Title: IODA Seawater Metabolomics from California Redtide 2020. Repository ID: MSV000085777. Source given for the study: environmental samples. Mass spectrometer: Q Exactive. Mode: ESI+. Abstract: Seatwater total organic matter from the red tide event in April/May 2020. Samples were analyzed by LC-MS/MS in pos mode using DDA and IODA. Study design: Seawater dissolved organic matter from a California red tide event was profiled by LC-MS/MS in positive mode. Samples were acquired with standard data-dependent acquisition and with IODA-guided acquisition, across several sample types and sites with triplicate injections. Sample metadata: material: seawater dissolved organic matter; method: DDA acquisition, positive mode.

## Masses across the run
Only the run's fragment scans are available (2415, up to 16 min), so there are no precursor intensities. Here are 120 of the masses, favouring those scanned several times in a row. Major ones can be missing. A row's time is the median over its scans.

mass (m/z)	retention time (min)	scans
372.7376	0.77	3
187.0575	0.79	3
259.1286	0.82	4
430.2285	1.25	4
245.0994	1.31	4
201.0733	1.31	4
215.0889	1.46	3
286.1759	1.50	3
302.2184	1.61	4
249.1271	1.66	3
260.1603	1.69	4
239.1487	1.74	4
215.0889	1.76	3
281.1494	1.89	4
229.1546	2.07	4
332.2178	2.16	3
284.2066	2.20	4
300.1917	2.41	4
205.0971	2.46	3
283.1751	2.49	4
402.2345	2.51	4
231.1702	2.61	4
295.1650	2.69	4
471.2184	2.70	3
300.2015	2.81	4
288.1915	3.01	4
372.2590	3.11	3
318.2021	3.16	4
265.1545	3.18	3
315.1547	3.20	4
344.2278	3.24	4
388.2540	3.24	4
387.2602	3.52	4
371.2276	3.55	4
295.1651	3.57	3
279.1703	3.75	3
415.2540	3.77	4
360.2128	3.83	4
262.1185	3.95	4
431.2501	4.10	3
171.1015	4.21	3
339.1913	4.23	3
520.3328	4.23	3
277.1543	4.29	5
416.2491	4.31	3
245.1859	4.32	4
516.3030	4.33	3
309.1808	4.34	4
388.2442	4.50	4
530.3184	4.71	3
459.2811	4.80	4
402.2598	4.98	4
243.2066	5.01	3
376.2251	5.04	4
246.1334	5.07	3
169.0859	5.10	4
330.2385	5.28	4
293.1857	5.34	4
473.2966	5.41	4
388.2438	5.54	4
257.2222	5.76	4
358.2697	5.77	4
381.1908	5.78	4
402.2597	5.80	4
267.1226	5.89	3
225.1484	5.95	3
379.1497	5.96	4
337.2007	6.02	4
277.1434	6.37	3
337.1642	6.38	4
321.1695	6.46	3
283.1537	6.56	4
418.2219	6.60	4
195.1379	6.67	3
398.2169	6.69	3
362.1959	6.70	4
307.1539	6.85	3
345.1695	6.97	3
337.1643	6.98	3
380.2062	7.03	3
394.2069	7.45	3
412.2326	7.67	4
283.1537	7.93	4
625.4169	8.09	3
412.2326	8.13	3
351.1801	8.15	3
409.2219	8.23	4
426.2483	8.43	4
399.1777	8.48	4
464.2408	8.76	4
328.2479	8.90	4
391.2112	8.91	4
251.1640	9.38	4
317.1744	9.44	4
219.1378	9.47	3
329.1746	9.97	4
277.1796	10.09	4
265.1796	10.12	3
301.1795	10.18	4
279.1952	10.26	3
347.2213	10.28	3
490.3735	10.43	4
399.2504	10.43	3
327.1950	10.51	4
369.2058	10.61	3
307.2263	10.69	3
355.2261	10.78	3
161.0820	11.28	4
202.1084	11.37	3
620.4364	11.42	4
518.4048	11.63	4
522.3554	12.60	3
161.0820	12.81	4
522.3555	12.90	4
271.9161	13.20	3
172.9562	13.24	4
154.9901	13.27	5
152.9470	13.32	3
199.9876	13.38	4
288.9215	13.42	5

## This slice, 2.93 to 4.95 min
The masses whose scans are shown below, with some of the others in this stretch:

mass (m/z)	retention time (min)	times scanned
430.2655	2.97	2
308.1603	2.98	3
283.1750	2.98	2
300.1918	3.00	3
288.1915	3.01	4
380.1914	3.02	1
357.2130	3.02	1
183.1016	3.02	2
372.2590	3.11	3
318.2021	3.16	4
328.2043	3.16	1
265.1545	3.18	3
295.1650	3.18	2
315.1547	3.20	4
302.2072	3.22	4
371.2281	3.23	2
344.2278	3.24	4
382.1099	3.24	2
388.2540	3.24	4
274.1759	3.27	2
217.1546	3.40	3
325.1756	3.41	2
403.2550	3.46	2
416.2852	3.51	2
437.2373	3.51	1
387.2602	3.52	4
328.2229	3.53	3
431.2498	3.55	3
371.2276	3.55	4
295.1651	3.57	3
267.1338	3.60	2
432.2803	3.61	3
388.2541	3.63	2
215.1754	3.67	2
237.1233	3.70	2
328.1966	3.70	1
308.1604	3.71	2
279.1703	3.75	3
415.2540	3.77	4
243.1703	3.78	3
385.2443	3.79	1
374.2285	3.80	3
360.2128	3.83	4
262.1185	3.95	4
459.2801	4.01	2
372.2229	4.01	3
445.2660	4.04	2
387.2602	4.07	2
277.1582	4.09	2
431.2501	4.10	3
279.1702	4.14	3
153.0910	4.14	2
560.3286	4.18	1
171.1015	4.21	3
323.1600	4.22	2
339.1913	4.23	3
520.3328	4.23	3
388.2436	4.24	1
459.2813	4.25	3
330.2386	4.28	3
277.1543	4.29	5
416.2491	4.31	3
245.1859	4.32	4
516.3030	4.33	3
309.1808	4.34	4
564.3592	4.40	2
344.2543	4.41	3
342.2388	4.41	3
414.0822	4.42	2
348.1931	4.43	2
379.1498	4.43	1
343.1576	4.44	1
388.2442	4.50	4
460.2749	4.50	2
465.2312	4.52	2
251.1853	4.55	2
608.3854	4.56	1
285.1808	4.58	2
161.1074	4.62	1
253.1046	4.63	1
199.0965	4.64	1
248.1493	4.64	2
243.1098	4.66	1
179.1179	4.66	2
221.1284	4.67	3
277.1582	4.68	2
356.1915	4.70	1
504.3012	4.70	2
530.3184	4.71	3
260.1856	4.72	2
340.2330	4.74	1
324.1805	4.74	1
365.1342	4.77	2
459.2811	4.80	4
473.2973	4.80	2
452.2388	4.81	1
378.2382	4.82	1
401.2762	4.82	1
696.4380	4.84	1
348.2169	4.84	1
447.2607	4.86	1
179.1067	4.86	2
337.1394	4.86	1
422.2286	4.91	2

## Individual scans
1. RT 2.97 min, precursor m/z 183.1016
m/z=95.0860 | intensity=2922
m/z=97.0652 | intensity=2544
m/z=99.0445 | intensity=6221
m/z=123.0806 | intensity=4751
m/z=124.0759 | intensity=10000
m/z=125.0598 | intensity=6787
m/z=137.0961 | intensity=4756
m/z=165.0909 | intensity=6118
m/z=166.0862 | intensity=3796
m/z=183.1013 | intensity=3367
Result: The ion is C10H15O3+. Confidence 1.00.
Assigned peaks:
m/z 183.1013 precursor
m/z 165.0909 C10H13O2+
m/z 137.0961 C9H13O+
m/z 125.0598 C7H9O2+
m/z 123.0806 C8H11O+
m/z 99.0445 C5H7O2+
m/z 97.0652 C6H9O+
m/z 95.0860 C7H11+

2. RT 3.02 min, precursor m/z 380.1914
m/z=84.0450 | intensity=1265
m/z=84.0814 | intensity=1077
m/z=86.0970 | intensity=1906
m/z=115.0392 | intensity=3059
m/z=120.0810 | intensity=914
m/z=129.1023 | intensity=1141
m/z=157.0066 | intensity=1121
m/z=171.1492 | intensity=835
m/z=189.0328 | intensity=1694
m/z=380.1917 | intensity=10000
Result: Ion formula probably C16H30NO9+. Another ion of the same compound would help confirm this. Confidence 0.77.
Assigned peaks:
m/z 380.1917 precursor
m/z 120.0810 C8H10N+
m/z 115.0392 C5H7O3+
m/z 86.0970 C5H12N+
m/z 84.0814 C5H10N+
m/z 84.0450 C4H6NO+

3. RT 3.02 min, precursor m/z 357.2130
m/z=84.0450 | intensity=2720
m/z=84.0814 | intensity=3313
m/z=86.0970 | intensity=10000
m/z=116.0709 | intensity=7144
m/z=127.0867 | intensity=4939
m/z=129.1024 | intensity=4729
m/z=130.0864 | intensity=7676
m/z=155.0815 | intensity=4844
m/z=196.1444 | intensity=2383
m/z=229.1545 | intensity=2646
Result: Small ions: 155.0815 C7H11N2O2+, 130.0864 C6H12NO2+, 129.1024 C6H13N2O+, 127.0867 C6H11N2O+, 116.0709 C5H10NO2+.

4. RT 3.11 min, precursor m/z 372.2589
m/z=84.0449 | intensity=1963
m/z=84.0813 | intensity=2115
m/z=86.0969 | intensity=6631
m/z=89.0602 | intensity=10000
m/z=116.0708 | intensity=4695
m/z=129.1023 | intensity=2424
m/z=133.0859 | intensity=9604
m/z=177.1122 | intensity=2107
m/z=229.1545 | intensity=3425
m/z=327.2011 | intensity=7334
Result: The ion is C16H38NO8+. Confidence 0.94. Class: Organooxygen compounds. This scan alone may not settle the call.
Assigned peaks:
m/z 327.2011 C14H31O8+
m/z 177.1122 C8H17O4+
m/z 89.0602 C4H9O2+

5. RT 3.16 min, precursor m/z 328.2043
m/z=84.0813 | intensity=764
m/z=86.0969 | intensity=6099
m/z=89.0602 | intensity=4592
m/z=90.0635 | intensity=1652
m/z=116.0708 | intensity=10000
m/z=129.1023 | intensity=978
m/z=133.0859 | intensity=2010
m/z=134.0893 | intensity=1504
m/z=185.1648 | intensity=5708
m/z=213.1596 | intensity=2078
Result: Small ions: 129.1023 C6H13N2O+, 116.0708 C5H10NO2+, 89.0602 C4H9O2+, 86.0969 C5H12N+, 84.0813 C5H10N+. Commonly read as 89.0602 (polyethylene glycol unit), 86.0969 (leucine or isoleucine immonium), though other structures fit.

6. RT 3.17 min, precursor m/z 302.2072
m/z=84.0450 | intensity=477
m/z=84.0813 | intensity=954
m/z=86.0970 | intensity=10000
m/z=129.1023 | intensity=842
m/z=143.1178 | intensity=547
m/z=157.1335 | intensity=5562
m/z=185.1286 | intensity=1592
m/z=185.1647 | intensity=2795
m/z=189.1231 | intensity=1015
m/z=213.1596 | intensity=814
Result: Tentatively Ala-Ile-Val, CCC(C)C(NC(=O)C(C)N)C(=O)NC(C(=O)O)C(C)C or a related isomer (C14H27N3O4, [M+H]+). Confidence 0.54.
Assigned peaks:
m/z 213.1596 C11H21N2O2+
m/z 189.1231 C8H17N2O3+
m/z 185.1647 C10H21N2O+
m/z 185.1286 C9H17N2O2+
m/z 157.1335 C8H17N2O+
m/z 143.1178 C7H15N2O+
m/z 129.1023 C6H13N2O+
m/z 86.0970 C5H12N+
m/z 84.0813 C5H10N+
m/z 84.0450 C4H6NO+

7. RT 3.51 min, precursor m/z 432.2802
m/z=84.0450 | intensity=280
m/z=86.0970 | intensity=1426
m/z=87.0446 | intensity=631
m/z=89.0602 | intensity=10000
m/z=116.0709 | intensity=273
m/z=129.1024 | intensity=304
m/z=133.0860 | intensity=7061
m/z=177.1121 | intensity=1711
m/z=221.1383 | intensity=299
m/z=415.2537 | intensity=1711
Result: [M+NH4]+ of C18H38O10, probably Nonaethylene glycol, OCCOCCOCCOCCOCCOCCOCCOCCOCCO. Confidence 0.87. Class: Organooxygen compounds.
Assigned peaks:
m/z 415.2537 C18H39O10+
m/z 177.1121 C8H17O4+
m/z 89.0602 C4H9O2+
m/z 87.0446 C4H7O2+
Ranked candidates for C18H38O10 [M+NH4]+:
Nonaethylene glycol, OCCOCCOCCOCCOCCOCCOCCOCCOCCO: 87%
not listed: 13%

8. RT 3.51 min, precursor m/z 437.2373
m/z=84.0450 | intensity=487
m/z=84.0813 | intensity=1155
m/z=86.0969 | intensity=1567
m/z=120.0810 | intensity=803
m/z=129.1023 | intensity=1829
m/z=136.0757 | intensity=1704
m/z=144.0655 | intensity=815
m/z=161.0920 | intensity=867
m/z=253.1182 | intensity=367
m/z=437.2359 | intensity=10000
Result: Small ions: 161.0920 C6H13N2O3+, 144.0655 C6H10NO3+, 136.0757 C8H10NO+, 129.1023 C6H13N2O+, 120.0810 C8H10N+, 86.0969 C5H12N+. Commonly read as 136.0757 (tyrosine immonium), 120.0810 (phenylalanine immonium), 86.0969 (leucine or isoleucine immonium), though other structures fit.

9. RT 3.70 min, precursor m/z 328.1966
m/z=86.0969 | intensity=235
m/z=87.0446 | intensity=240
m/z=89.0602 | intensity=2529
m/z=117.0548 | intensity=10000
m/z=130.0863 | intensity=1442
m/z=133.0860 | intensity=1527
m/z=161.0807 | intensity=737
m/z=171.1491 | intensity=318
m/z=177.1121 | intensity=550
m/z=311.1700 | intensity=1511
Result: Tentatively COC(=O)COCCOCCOCCOCCOCCO or a related isomer (C13H26O8, [M+NH4]+). Confidence 0.51. Class: Carboxylic acids and derivatives.
Assigned peaks:
m/z 311.1700 C13H27O8+
m/z 177.1121 C8H17O4+
m/z 161.0807 C7H13O4+
m/z 117.0548 C5H9O3+
m/z 89.0602 C4H9O2+
Ranked candidates for C13H26O8 [M+NH4]+:
COC(=O)COCCOCCOCCOCCOCCO: 37%
not listed: 63%

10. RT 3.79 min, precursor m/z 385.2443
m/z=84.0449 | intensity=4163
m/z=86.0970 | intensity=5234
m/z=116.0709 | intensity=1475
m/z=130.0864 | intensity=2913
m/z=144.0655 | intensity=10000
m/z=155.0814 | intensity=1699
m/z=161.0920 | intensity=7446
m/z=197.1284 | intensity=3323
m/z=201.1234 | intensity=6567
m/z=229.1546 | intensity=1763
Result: C18H33N4O5+; most likely C18H32N4O5 as [M+H]+. No structure assigned. Confidence 0.85. Class: Polypeptides. This scan alone may not settle the call.
Assigned peaks:
m/z 229.1546 C11H21N2O3+
m/z 201.1234 C9H17N2O3+
m/z 197.1284 C10H17N2O2+
m/z 161.0920 C6H13N2O3+
m/z 155.0814 C7H11N2O2+
m/z 144.0655 C6H10NO3+
m/z 130.0864 C6H12NO2+
m/z 116.0709 C5H10NO2+
m/z 86.0970 C5H12N+
m/z 84.0449 C4H6NO+
Ranked candidates for C18H32N4O5 [M+H]+:
CCC(C)C(NC(=O)C1CCCN1C(=O)CNC(=O)C(N)C(C)C)C(=O)O (in silico): 10%
CC(C)CC(NC(=O)C1CCCN1C(=O)CNC(=O)C(N)C(C)C)C(=O)O (in silico): 5%
not listed: 85%

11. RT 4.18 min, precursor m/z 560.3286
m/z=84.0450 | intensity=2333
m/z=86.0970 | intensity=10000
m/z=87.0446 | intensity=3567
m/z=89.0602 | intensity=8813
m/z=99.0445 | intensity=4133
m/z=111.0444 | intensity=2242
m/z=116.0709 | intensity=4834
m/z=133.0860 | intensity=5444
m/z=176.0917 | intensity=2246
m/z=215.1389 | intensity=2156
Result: Small ions: 116.0709 C5H10NO2+, 111.0444 C6H7O2+, 99.0445 C5H7O2+, 89.0602 C4H9O2+, 87.0446 C4H7O2+, 86.0970 C5H12N+. Commonly read as 89.0602 (polyethylene glycol unit), 86.0970 (leucine or isoleucine immonium), though other structures fit.

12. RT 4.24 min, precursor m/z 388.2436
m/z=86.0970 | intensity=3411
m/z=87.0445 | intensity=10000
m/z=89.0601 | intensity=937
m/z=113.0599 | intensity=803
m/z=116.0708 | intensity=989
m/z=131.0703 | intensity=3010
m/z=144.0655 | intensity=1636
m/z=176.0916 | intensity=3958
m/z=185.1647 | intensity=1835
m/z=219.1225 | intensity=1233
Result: C18H34N3O6+; most likely C18H33N3O6 as [M+H]+. No structure assigned. Confidence 0.90. Class: Polypeptides.
Assigned peaks:
m/z 219.1225 C10H19O5+
m/z 185.1647 C10H21N2O+
m/z 176.0916 C7H14NO4+
m/z 144.0655 C6H10NO3+
m/z 131.0703 C6H11O3+
m/z 116.0708 C5H10NO2+
m/z 113.0599 C6H9O2+
m/z 89.0601 C4H9O2+
m/z 87.0445 C4H7O2+
m/z 86.0970 C5H12N+

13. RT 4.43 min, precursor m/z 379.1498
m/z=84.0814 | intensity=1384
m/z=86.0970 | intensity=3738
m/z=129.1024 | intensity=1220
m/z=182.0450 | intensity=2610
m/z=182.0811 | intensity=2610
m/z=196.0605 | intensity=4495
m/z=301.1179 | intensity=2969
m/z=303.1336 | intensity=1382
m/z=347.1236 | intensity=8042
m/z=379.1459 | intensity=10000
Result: Losses from the precursor: CH4O to 347.1236. Small ions: 129.1024 C6H13N2O+.

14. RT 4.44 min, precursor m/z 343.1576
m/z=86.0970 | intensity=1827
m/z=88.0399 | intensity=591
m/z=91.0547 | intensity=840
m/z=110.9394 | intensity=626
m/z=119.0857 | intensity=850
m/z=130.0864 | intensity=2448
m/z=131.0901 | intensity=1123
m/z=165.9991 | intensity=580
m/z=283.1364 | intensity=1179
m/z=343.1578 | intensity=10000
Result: Losses from the precursor: C2H4O2 to 283.1364. Small ions: 130.0864 C6H12NO2+, 119.0857 C9H11+, 91.0547 C7H7+, 88.0399 C3H6NO2+. Commonly read as 91.0547 (benzyl or tropylium), though other structures fit.

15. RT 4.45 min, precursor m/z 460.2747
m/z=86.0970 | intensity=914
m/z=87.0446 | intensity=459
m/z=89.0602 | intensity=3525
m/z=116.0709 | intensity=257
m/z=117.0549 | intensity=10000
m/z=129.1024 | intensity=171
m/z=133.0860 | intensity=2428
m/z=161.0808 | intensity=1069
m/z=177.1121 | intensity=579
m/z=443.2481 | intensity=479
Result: [M+NH4]+ of C19H38O11, probably COC(=O)COCCOCCOCCOCCOCCOCCOCCOCCO. Confidence 0.73. Class: Carboxylic acids and derivatives.
Assigned peaks:
m/z 443.2481 C19H39O11+
m/z 177.1121 C8H17O4+
m/z 161.0808 C7H13O4+
m/z 117.0549 C5H9O3+
m/z 89.0602 C4H9O2+
m/z 87.0446 C4H7O2+
Ranked candidates for C19H38O11 [M+NH4]+:
COC(=O)COCCOCCOCCOCCOCCOCCOCCOCCO: 73%
O=C(O)CCOCCOCCOCCOCCOCCOCCOCCOCCO: 5%
not listed: 22%

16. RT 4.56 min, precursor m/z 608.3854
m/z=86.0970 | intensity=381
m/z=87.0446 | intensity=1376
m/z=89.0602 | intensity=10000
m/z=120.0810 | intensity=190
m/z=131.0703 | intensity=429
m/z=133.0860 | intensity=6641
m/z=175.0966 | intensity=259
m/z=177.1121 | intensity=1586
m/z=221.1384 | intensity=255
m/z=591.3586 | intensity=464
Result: Formula C26H54O14, ion [M+NH4]+. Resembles HO-PEG13-OH (OCCOCCOCCOCCOCCOCCOCCOCCOCCOCCOCCOCCOCCO) but not peak for peak; possibly an isomer.
Assigned peaks:
m/z 221.1384 C10H21O5+
m/z 177.1121 C8H17O4+
m/z 89.0602 C4H9O2+
m/z 87.0446 C4H7O2+

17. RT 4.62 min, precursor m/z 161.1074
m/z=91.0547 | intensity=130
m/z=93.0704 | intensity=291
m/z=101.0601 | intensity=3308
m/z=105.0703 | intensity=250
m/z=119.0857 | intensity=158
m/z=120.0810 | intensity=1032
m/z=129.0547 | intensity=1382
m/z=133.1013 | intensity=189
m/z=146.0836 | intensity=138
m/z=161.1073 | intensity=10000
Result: Ion formula probably C10H13N2+.

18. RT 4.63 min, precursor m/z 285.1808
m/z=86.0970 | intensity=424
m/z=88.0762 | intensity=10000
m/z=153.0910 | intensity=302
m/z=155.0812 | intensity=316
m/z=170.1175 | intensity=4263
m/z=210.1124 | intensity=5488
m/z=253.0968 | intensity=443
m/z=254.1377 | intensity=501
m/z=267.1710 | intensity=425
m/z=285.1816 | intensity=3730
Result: Ion formula probably C14H25N2O4+. Confidence 0.82.
Assigned peaks:
m/z 285.1816 precursor
m/z 267.1710 C14H23N2O3+
m/z 210.1124 C11H16NO3+
m/z 170.1175 C9H16NO2+
m/z 88.0762 C4H10NO+
m/z 86.0970 C5H12N+

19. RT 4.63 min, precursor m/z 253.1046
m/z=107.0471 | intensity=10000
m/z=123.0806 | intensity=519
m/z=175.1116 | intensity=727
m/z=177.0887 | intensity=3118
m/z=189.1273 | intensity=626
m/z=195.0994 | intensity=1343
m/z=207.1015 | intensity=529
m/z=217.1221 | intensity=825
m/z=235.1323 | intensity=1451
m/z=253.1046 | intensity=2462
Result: The ion is C11H18NaO5+. Another ion of the same compound would help confirm this. Confidence 0.95.
Assigned peaks:
m/z 253.1046 precursor
m/z 195.0994 C9H16NaO3+
m/z 177.0887 C9H14NaO2+
m/z 123.0806 C8H11O+
m/z 107.0471 C5H8NaO+

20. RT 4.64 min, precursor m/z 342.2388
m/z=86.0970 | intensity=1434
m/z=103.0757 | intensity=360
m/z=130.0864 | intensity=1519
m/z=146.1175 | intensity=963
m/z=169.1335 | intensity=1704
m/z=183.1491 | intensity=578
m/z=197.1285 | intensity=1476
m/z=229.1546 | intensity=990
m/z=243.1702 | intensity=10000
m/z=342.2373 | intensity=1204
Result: C17H32N3O4+; most likely C17H31N3O4 as [M+H]+. No structure assigned. Confidence 0.98.
Assigned peaks:
m/z 342.2373 precursor
m/z 243.1702 C12H23N2O3+
m/z 229.1546 C11H21N2O3+
m/z 197.1285 C10H17N2O2+
m/z 183.1491 C10H19N2O+
m/z 169.1335 C9H17N2O+
m/z 146.1175 C7H16NO2+
m/z 130.0864 C6H12NO2+
m/z 86.0970 C5H12N+

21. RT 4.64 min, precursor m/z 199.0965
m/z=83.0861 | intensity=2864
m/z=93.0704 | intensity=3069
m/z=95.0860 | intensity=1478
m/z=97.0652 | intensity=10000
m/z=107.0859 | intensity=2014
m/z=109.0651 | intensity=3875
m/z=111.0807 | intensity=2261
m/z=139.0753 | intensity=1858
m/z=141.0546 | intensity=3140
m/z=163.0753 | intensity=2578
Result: The ion is C10H15O4+. Confidence 1.00.
Assigned peaks:
m/z 163.0753 C10H11O2+
m/z 141.0546 C7H9O3+
m/z 139.0753 C8H11O2+
m/z 111.0807 C7H11O+
m/z 109.0651 C7H9O+
m/z 107.0859 C8H11+
m/z 97.0652 C6H9O+
m/z 95.0860 C7H11+
m/z 93.0704 C7H9+
m/z 83.0861 C6H11+

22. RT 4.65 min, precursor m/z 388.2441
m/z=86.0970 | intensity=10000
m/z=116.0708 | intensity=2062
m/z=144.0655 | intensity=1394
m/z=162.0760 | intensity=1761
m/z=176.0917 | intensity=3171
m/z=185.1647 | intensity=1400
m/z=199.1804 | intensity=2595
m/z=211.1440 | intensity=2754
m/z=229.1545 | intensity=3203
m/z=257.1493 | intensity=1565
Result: C18H34N3O6+; most likely C18H33N3O6 as [M+H]+. No structure assigned. Confidence 1.00.
Assigned peaks:
m/z 257.1493 C12H21N2O4+
m/z 229.1545 C11H21N2O3+
m/z 211.1440 C11H19N2O2+
m/z 199.1804 C11H23N2O+
m/z 185.1647 C10H21N2O+
m/z 176.0917 C7H14NO4+
m/z 162.0760 C6H12NO4+
m/z 144.0655 C6H10NO3+
m/z 116.0708 C5H10NO2+
m/z 86.0970 C5H12N+

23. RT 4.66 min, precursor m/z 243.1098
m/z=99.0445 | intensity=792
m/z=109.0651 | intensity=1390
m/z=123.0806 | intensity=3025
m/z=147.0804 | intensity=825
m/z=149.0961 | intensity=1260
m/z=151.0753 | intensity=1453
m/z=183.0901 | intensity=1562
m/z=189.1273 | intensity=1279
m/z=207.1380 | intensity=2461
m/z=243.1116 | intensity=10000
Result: C12H16N2NaO2+; most likely C12H16N2O2 as [M+Na]+. No structure assigned. Confidence 0.91. Class: Benzene and substituted derivatives. Another ion of the same compound would help confirm this.
Assigned peaks:
m/z 243.1116 precursor
m/z 183.0901 C10H12N2Na+
m/z 151.0753 C9H11O2+
m/z 149.0961 C10H13O+
m/z 147.0804 C10H11O+
m/z 123.0806 C8H11O+
m/z 109.0651 C7H9O+
m/z 99.0445 C5H7O2+

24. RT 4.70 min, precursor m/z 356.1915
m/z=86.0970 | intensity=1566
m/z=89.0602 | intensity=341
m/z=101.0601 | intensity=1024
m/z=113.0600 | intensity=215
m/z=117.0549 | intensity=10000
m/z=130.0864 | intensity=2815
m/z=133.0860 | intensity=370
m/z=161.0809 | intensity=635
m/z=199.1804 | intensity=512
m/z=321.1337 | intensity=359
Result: Ion formula probably C14H30NO9+. Confidence 0.59.
Assigned peaks:
m/z 161.0809 C7H13O4+
m/z 117.0549 C5H9O3+
m/z 101.0601 C5H9O2+

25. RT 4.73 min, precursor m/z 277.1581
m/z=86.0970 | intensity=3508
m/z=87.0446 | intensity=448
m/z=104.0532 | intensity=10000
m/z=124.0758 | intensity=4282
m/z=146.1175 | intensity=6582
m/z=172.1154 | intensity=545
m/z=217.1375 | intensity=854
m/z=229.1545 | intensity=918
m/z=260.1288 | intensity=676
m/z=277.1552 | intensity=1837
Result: C12H25N2O3S+; most likely C12H24N2O3S as [M+H]+. No structure assigned. Confidence 0.96. Class: Carboxylic acids and derivatives.
Assigned peaks:
m/z 277.1552 precursor
m/z 229.1545 C11H21N2O3+
m/z 217.1375 C10H21N2OS+
m/z 172.1154 C9H18NS+
m/z 146.1175 C7H16NO2+
m/z 124.0758 C7H10NO+
m/z 104.0532 C4H10NS+
m/z 87.0446 C4H7O2+
m/z 86.0970 C5H12N+

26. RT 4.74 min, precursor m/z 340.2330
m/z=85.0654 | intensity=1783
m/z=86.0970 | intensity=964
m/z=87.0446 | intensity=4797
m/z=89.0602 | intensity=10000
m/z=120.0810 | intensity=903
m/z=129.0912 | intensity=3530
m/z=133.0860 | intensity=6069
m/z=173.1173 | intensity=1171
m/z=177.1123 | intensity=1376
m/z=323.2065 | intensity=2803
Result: Tentatively C=CCOCCOCCOCCOCCOCCOCCO or a related isomer (C15H30O7, [M+NH4]+). Confidence 0.50.
Assigned peaks:
m/z 323.2065 C15H31O7+
m/z 177.1123 C8H17O4+
m/z 173.1173 C9H17O3+
m/z 129.0912 C7H13O2+
m/z 89.0602 C4H9O2+
m/z 87.0446 C4H7O2+
m/z 85.0654 C5H9O+
Ranked candidates for C15H30O7 [M+NH4]+:
C=CCOCCOCCOCCOCCOCCOCCO: 43%
C=C(C)OCCOCCOCCOCCOCCOCCO: 4%
not listed: 53%

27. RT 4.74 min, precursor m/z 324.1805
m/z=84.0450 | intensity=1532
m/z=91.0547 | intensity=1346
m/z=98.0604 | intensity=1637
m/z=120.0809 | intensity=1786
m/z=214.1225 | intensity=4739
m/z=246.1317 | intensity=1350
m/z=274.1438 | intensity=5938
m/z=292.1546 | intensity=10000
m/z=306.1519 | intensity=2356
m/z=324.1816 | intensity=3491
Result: Ion formula probably C17H26NO5+. Confidence 0.72.
Assigned peaks:
m/z 324.1816 precursor
m/z 292.1546 C16H22NO4+
m/z 274.1438 C16H20NO3+
m/z 214.1225 C14H16NO+
m/z 120.0809 C8H10N+
m/z 98.0604 C5H8NO+
m/z 91.0547 C7H7+
m/z 84.0450 C4H6NO+

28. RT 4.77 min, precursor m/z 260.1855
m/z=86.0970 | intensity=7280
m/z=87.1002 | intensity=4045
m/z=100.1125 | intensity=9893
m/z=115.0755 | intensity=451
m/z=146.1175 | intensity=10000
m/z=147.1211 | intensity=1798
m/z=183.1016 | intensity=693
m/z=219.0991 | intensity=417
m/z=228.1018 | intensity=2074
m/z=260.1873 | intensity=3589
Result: Ion formula probably C13H26NO4+. Confidence 0.79. Class: Carboxylic acids and derivatives.
Assigned peaks:
m/z 260.1873 precursor
m/z 183.1016 C10H15O3+
m/z 146.1175 C7H16NO2+
m/z 115.0755 C6H11O2+
m/z 100.1125 C6H14N+
m/z 86.0970 C5H12N+

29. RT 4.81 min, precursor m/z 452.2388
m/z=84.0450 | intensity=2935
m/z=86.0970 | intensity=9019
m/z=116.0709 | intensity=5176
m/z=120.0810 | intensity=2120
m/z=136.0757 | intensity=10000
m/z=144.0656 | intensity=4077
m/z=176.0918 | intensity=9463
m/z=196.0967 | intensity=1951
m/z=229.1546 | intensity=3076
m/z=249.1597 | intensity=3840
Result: C22H34N3O7+; most likely C22H33N3O7 as [M+H]+. No structure assigned. Confidence 0.99. Class: Polypeptides.
Assigned peaks:
m/z 249.1597 C14H21N2O2+
m/z 229.1546 C11H21N2O3+
m/z 196.0967 C10H14NO3+
m/z 176.0918 C7H14NO4+
m/z 144.0656 C6H10NO3+
m/z 136.0757 C8H10NO+
m/z 120.0810 C8H10N+
m/z 116.0709 C5H10NO2+
m/z 86.0970 C5H12N+
m/z 84.0450 C4H6NO+

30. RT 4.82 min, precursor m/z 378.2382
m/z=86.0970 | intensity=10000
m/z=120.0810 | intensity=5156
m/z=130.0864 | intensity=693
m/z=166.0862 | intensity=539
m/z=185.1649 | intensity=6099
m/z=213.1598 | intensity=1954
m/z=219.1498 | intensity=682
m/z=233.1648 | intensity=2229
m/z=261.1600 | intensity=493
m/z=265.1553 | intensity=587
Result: Tentatively Ile-Val-Phe, CCC(C)C(N)C(=O)NC(C(=O)NC(Cc1ccccc1)C(=O)O)C(C)C or a related isomer (C20H31N3O4, [M+H]+). Confidence 0.52. Class: Polypeptides.
Assigned peaks:
m/z 265.1553 C14H21N2O3+
m/z 261.1600 C15H21N2O2+
m/z 233.1648 C14H21N2O+
m/z 219.1498 C13H19N2O+
m/z 213.1598 C11H21N2O2+
m/z 185.1649 C10H21N2O+
m/z 166.0862 C9H12NO2+
m/z 130.0864 C6H12NO2+
m/z 120.0810 C8H10N+
m/z 86.0970 C5H12N+
Ranked candidates for C20H31N3O4 [M+H]+:
Ile-Val-Phe, CCC(C)C(N)C(=O)NC(C(=O)NC(Cc1ccccc1)C(=O)O)C(C)C: 13%
Leu-Val-Phe, CC(C)CC(N)C(=O)NC(C(=O)NC(Cc1ccccc1)C(=O)O)C(C)C: 10%
Val-Leu-Phe, CC(C)CC(NC(=O)C(N)C(C)C)C(=O)NC(Cc1ccccc1)C(=O)O: 7%
Val-Ile-Phe, CCC(C)C(NC(=O)C(N)C(C)C)C(=O)NC(Cc1ccccc1)C(=O)O: 6%
not listed: 64%

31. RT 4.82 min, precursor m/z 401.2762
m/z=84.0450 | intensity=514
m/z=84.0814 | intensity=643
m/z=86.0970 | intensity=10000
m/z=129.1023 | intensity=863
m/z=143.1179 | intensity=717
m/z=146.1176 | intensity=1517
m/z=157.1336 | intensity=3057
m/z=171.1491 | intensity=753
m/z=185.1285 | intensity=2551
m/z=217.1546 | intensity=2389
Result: C19H37N4O5+; most likely C19H36N4O5 as [M+H]+. No structure assigned. Confidence 0.82.
Assigned peaks:
m/z 217.1546 C10H21N2O3+
m/z 185.1285 C9H17N2O2+
m/z 171.1491 C9H19N2O+
m/z 157.1336 C8H17N2O+
m/z 146.1176 C7H16NO2+
m/z 143.1179 C7H15N2O+
m/z 129.1023 C6H13N2O+
m/z 86.0970 C5H12N+
m/z 84.0814 C5H10N+
m/z 84.0450 C4H6NO+

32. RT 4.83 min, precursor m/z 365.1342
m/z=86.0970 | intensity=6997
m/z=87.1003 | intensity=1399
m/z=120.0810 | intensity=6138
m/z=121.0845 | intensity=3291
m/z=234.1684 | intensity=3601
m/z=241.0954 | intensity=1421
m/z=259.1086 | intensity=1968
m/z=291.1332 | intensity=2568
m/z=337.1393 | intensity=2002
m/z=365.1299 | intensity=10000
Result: Losses from the precursor: CO to 337.1393, C2H2O3 to 291.1332. Small ions: 120.0810 C8H10N+. Commonly read as 120.0810 (phenylalanine immonium), though other structures fit.

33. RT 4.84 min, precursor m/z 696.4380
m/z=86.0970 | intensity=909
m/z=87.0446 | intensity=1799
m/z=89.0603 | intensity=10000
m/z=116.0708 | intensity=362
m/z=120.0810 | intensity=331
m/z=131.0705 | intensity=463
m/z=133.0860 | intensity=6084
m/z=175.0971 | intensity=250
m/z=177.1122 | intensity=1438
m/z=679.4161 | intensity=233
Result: [M+NH4]+ of C30H62O16, probably HO-PEG15-OH, OCCOCCOCCOCCOCCOCCOCCOCCOCCOCCOCCOCCOCCOCCOCCO. Confidence 0.88. Class: Organooxygen compounds.
Assigned peaks:
m/z 177.1122 C8H17O4+
m/z 131.0705 C6H11O3+
m/z 89.0603 C4H9O2+
m/z 87.0446 C4H7O2+
Ranked candidates for C30H62O16 [M+NH4]+:
HO-PEG15-OH, OCCOCCOCCOCCOCCOCCOCCOCCOCCOCCOCCOCCOCCOCCOCCO: 88%
not listed: 12%

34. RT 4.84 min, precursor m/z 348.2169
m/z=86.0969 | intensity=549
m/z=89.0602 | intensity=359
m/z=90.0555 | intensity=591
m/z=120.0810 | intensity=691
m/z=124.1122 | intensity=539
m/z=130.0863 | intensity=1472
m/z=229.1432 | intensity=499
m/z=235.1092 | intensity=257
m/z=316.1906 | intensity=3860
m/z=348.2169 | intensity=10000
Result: The ion is C20H30NO4+. Confidence 0.99.
Assigned peaks:
m/z 348.2169 precursor
m/z 316.1906 C19H26NO3+
m/z 229.1432 C12H21O4+
m/z 130.0863 C6H12NO2+
m/z 124.1122 C8H14N+
m/z 120.0810 C8H10N+
m/z 90.0555 C3H8NO2+
m/z 86.0969 C5H12N+

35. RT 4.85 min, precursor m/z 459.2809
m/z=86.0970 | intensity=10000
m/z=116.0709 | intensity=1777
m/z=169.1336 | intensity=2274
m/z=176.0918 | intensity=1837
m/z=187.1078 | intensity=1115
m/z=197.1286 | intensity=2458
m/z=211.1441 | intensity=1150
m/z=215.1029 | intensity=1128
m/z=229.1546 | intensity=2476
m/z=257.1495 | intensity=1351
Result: Ion formula probably C21H39N4O7+. Confidence 0.54.
Assigned peaks:
m/z 257.1495 C12H21N2O4+
m/z 229.1546 C11H21N2O3+
m/z 215.1029 C9H15N2O4+
m/z 211.1441 C11H19N2O2+
m/z 197.1286 C10H17N2O2+
m/z 187.1078 C8H15N2O3+
m/z 176.0918 C7H14NO4+
m/z 169.1336 C9H17N2O+
m/z 116.0709 C5H10NO2+
m/z 86.0970 C5H12N+

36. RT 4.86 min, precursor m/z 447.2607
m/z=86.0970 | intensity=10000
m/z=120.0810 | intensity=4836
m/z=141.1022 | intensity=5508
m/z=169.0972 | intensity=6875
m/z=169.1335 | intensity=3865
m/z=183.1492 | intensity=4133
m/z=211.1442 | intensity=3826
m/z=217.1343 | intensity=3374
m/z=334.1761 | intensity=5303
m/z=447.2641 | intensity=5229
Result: Small ions: 169.1335 C9H17N2O+, 169.0972 C8H13N2O2+, 141.1022 C7H13N2O+, 120.0810 C8H10N+. Commonly read as 120.0810 (phenylalanine immonium), though other structures fit.

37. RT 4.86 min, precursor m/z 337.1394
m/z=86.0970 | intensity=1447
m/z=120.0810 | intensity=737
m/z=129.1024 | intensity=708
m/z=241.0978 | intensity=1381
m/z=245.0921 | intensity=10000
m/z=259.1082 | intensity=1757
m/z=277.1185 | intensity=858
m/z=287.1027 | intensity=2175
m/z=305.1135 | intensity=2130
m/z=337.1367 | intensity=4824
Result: Ion formula probably C16H21N2O6+. Confidence 0.82.
Assigned peaks:
m/z 337.1367 precursor
m/z 305.1135 C15H17N2O5+
m/z 287.1027 C15H15N2O4+
m/z 277.1185 C14H17N2O4+
m/z 259.1082 C14H15N2O3+
m/z 245.0921 C13H13N2O3+
m/z 241.0978 C14H13N2O2+
m/z 129.1024 C6H13N2O+
m/z 120.0810 C8H10N+
m/z 86.0970 C5H12N+

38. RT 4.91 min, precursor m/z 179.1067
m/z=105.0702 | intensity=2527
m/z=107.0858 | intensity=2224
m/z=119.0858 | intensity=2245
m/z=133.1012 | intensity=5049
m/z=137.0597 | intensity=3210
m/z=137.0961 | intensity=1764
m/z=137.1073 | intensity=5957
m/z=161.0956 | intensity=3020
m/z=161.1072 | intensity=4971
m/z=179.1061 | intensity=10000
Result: The ion is C11H15O2+. Confidence 1.00.
Assigned peaks:
m/z 179.1061 precursor
m/z 161.0956 C11H13O+
m/z 137.0961 C9H13O+
m/z 137.0597 C8H9O2+
m/z 119.0858 C9H11+
m/z 107.0858 C8H11+
m/z 105.0702 C8H9+
Ranked candidates for C11H16O3 [M+H-H2O]+:
Loliolide, CC1(C)CC(O)CC2(C)OC(=O)C=C12: 12%
not listed: 88%

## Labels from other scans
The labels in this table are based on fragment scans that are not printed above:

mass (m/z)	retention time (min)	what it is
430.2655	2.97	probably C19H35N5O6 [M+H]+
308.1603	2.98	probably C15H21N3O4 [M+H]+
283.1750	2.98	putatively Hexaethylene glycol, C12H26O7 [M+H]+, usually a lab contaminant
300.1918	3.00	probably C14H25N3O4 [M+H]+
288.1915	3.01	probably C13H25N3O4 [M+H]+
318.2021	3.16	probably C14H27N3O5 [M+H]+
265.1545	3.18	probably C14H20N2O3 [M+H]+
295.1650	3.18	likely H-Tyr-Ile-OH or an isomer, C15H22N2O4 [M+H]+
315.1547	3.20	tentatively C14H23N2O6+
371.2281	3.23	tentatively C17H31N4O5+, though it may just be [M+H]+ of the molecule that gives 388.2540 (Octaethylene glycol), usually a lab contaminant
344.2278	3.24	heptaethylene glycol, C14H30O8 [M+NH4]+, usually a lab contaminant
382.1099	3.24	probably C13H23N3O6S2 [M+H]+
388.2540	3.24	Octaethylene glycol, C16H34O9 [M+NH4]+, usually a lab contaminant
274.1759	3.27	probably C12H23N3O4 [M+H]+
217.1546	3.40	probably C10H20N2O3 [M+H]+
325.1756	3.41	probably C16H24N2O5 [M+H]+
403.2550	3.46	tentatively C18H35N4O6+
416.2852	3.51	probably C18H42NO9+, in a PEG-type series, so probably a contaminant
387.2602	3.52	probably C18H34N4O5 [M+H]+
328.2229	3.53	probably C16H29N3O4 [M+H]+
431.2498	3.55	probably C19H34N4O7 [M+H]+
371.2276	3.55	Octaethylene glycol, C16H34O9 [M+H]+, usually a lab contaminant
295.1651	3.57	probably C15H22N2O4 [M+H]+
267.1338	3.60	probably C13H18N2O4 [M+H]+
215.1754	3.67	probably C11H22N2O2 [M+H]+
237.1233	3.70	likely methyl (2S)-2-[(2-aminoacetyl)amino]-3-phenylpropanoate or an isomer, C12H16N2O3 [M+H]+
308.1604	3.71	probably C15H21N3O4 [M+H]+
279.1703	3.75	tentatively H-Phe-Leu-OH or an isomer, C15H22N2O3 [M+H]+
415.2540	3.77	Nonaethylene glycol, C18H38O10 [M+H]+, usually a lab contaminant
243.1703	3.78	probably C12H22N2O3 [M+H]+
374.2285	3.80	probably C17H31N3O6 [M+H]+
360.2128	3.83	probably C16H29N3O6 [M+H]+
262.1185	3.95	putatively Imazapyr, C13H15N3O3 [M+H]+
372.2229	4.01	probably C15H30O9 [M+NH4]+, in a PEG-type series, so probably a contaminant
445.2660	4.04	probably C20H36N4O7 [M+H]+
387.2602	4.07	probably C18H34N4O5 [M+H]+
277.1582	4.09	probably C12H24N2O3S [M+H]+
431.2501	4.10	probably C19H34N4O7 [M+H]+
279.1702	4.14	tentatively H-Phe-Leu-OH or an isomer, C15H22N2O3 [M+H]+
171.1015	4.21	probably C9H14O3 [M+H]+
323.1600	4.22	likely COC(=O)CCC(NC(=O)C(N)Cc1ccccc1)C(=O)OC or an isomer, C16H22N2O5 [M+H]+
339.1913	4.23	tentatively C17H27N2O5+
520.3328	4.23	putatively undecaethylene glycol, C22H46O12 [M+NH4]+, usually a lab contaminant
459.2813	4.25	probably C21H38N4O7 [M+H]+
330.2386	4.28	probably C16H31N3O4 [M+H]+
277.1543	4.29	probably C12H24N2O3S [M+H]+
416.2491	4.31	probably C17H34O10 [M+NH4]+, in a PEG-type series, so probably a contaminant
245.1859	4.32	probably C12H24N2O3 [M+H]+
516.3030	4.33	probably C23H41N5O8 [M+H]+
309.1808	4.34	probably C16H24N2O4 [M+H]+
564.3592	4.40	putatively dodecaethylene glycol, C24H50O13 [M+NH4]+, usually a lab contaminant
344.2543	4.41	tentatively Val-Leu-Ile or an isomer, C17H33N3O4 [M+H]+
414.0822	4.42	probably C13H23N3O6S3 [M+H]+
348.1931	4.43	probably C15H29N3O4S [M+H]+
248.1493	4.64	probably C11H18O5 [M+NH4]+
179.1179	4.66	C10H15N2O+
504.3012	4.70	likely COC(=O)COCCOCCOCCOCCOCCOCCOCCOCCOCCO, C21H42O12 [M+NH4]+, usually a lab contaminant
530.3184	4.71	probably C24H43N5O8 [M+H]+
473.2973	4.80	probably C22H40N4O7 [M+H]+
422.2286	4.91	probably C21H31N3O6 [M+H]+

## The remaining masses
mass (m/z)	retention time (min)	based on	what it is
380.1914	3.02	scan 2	tentatively C16H30NO9+
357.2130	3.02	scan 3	unknown
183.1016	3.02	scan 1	C10H15O3+
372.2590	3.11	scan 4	probably C16H38NO8+, in a PEG-type series, so probably a contaminant
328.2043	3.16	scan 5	unknown
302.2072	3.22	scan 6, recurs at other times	tentatively Ala-Ile-Val or an isomer, C14H27N3O4 [M+H]+ (perhaps background, or a peak's tail)
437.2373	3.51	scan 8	unknown
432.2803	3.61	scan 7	likely Nonaethylene glycol, C18H38O10 [M+NH4]+, usually a lab contaminant
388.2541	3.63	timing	probably [M+NH4]+ of the molecule that gives 371.2276 (Octaethylene glycol), usually a lab contaminant
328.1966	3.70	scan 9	tentatively COC(=O)COCCOCCOCCOCCOCCO or an isomer, C13H26O8 [M+NH4]+, usually a lab contaminant
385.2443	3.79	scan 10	probably C18H32N4O5 [M+H]+
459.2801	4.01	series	likely a PEG-type polymer or detergent, one of a series 44.026 Da apart in neutral mass
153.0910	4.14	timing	probably [M+H-H2O]+ of the molecule that gives 171.1015 (C9H14O3)
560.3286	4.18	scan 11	unknown
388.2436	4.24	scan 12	probably C18H33N3O6 [M+H]+
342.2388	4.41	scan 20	probably C17H31N3O4 [M+H]+
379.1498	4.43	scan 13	unknown
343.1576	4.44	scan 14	unknown
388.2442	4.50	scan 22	probably C18H33N3O6 [M+H]+
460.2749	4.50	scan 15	likely COC(=O)COCCOCCOCCOCCOCCOCCOCCOCCO, C19H38O11 [M+NH4]+, usually a lab contaminant
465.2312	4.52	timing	probably [M+Na]+ of the molecule that gives 460.2749 (likely COC(=O)COCCOCCOCCOCCOCCOCCOCCOCCO), usually a lab contaminant
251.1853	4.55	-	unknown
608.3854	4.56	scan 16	tentatively HO-PEG13-OH or an isomer, C26H54O14 [M+NH4]+, usually a lab contaminant
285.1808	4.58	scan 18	tentatively C14H25N2O4+
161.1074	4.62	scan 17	tentatively C10H13N2+
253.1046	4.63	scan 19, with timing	probably [M+Na]+ of the molecule that gives 248.1493 (C11H18O5)
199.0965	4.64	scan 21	C10H15O4+
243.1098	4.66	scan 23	probably C12H16N2O2 [M+Na]+
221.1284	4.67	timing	probably [M+H]+ of the molecule that gives 243.1098 (C12H16N2O2)
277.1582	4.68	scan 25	probably C12H24N2O3S [M+H]+
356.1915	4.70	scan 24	tentatively C14H30NO9+
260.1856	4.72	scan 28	tentatively C13H26NO4+
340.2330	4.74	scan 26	tentatively C=CCOCCOCCOCCOCCOCCOCCO or an isomer, C15H30O7 [M+NH4]+, usually a lab contaminant
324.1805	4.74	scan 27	tentatively C17H26NO5+
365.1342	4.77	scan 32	unknown
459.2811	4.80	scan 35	tentatively C21H39N4O7+
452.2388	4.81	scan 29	probably C22H33N3O7 [M+H]+
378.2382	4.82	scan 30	tentatively Ile-Val-Phe or an isomer, C20H31N3O4 [M+H]+
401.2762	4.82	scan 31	probably C19H36N4O5 [M+H]+
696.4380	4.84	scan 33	likely HO-PEG15-OH, C30H62O16 [M+NH4]+, usually a lab contaminant
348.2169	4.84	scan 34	C20H30NO4+
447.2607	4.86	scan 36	unknown
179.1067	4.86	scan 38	C11H15O2+
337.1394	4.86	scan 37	tentatively C16H21N2O6+

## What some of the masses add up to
- At 3.55 min, 2 masses probably come from one molecule, Octaethylene glycol (C16H34O9), usually a lab contaminant: 371.2276 [M+H]+ and 388.2541 [M+NH4]+.
- At 4.21 min, 2 masses probably come from one molecule, C9H14O3: 171.1015 [M+H]+ and 153.0910 [M+H-H2O]+.
- At 4.50 min, 2 masses probably come from one molecule, likely COC(=O)COCCOCCOCCOCCOCCOCCOCCOCCO (C19H38O11), usually a lab contaminant: 460.2749 [M+NH4]+ and 465.2312 [M+Na]+.
- At 4.64 min, 2 masses probably come from one molecule, C11H18O5: 248.1493 [M+NH4]+ and 253.1046 [M+Na]+.
- At 4.66 min, 2 masses probably come from one molecule, C12H16N2O2: 243.1098 [M+Na]+ and 221.1284 [M+H]+.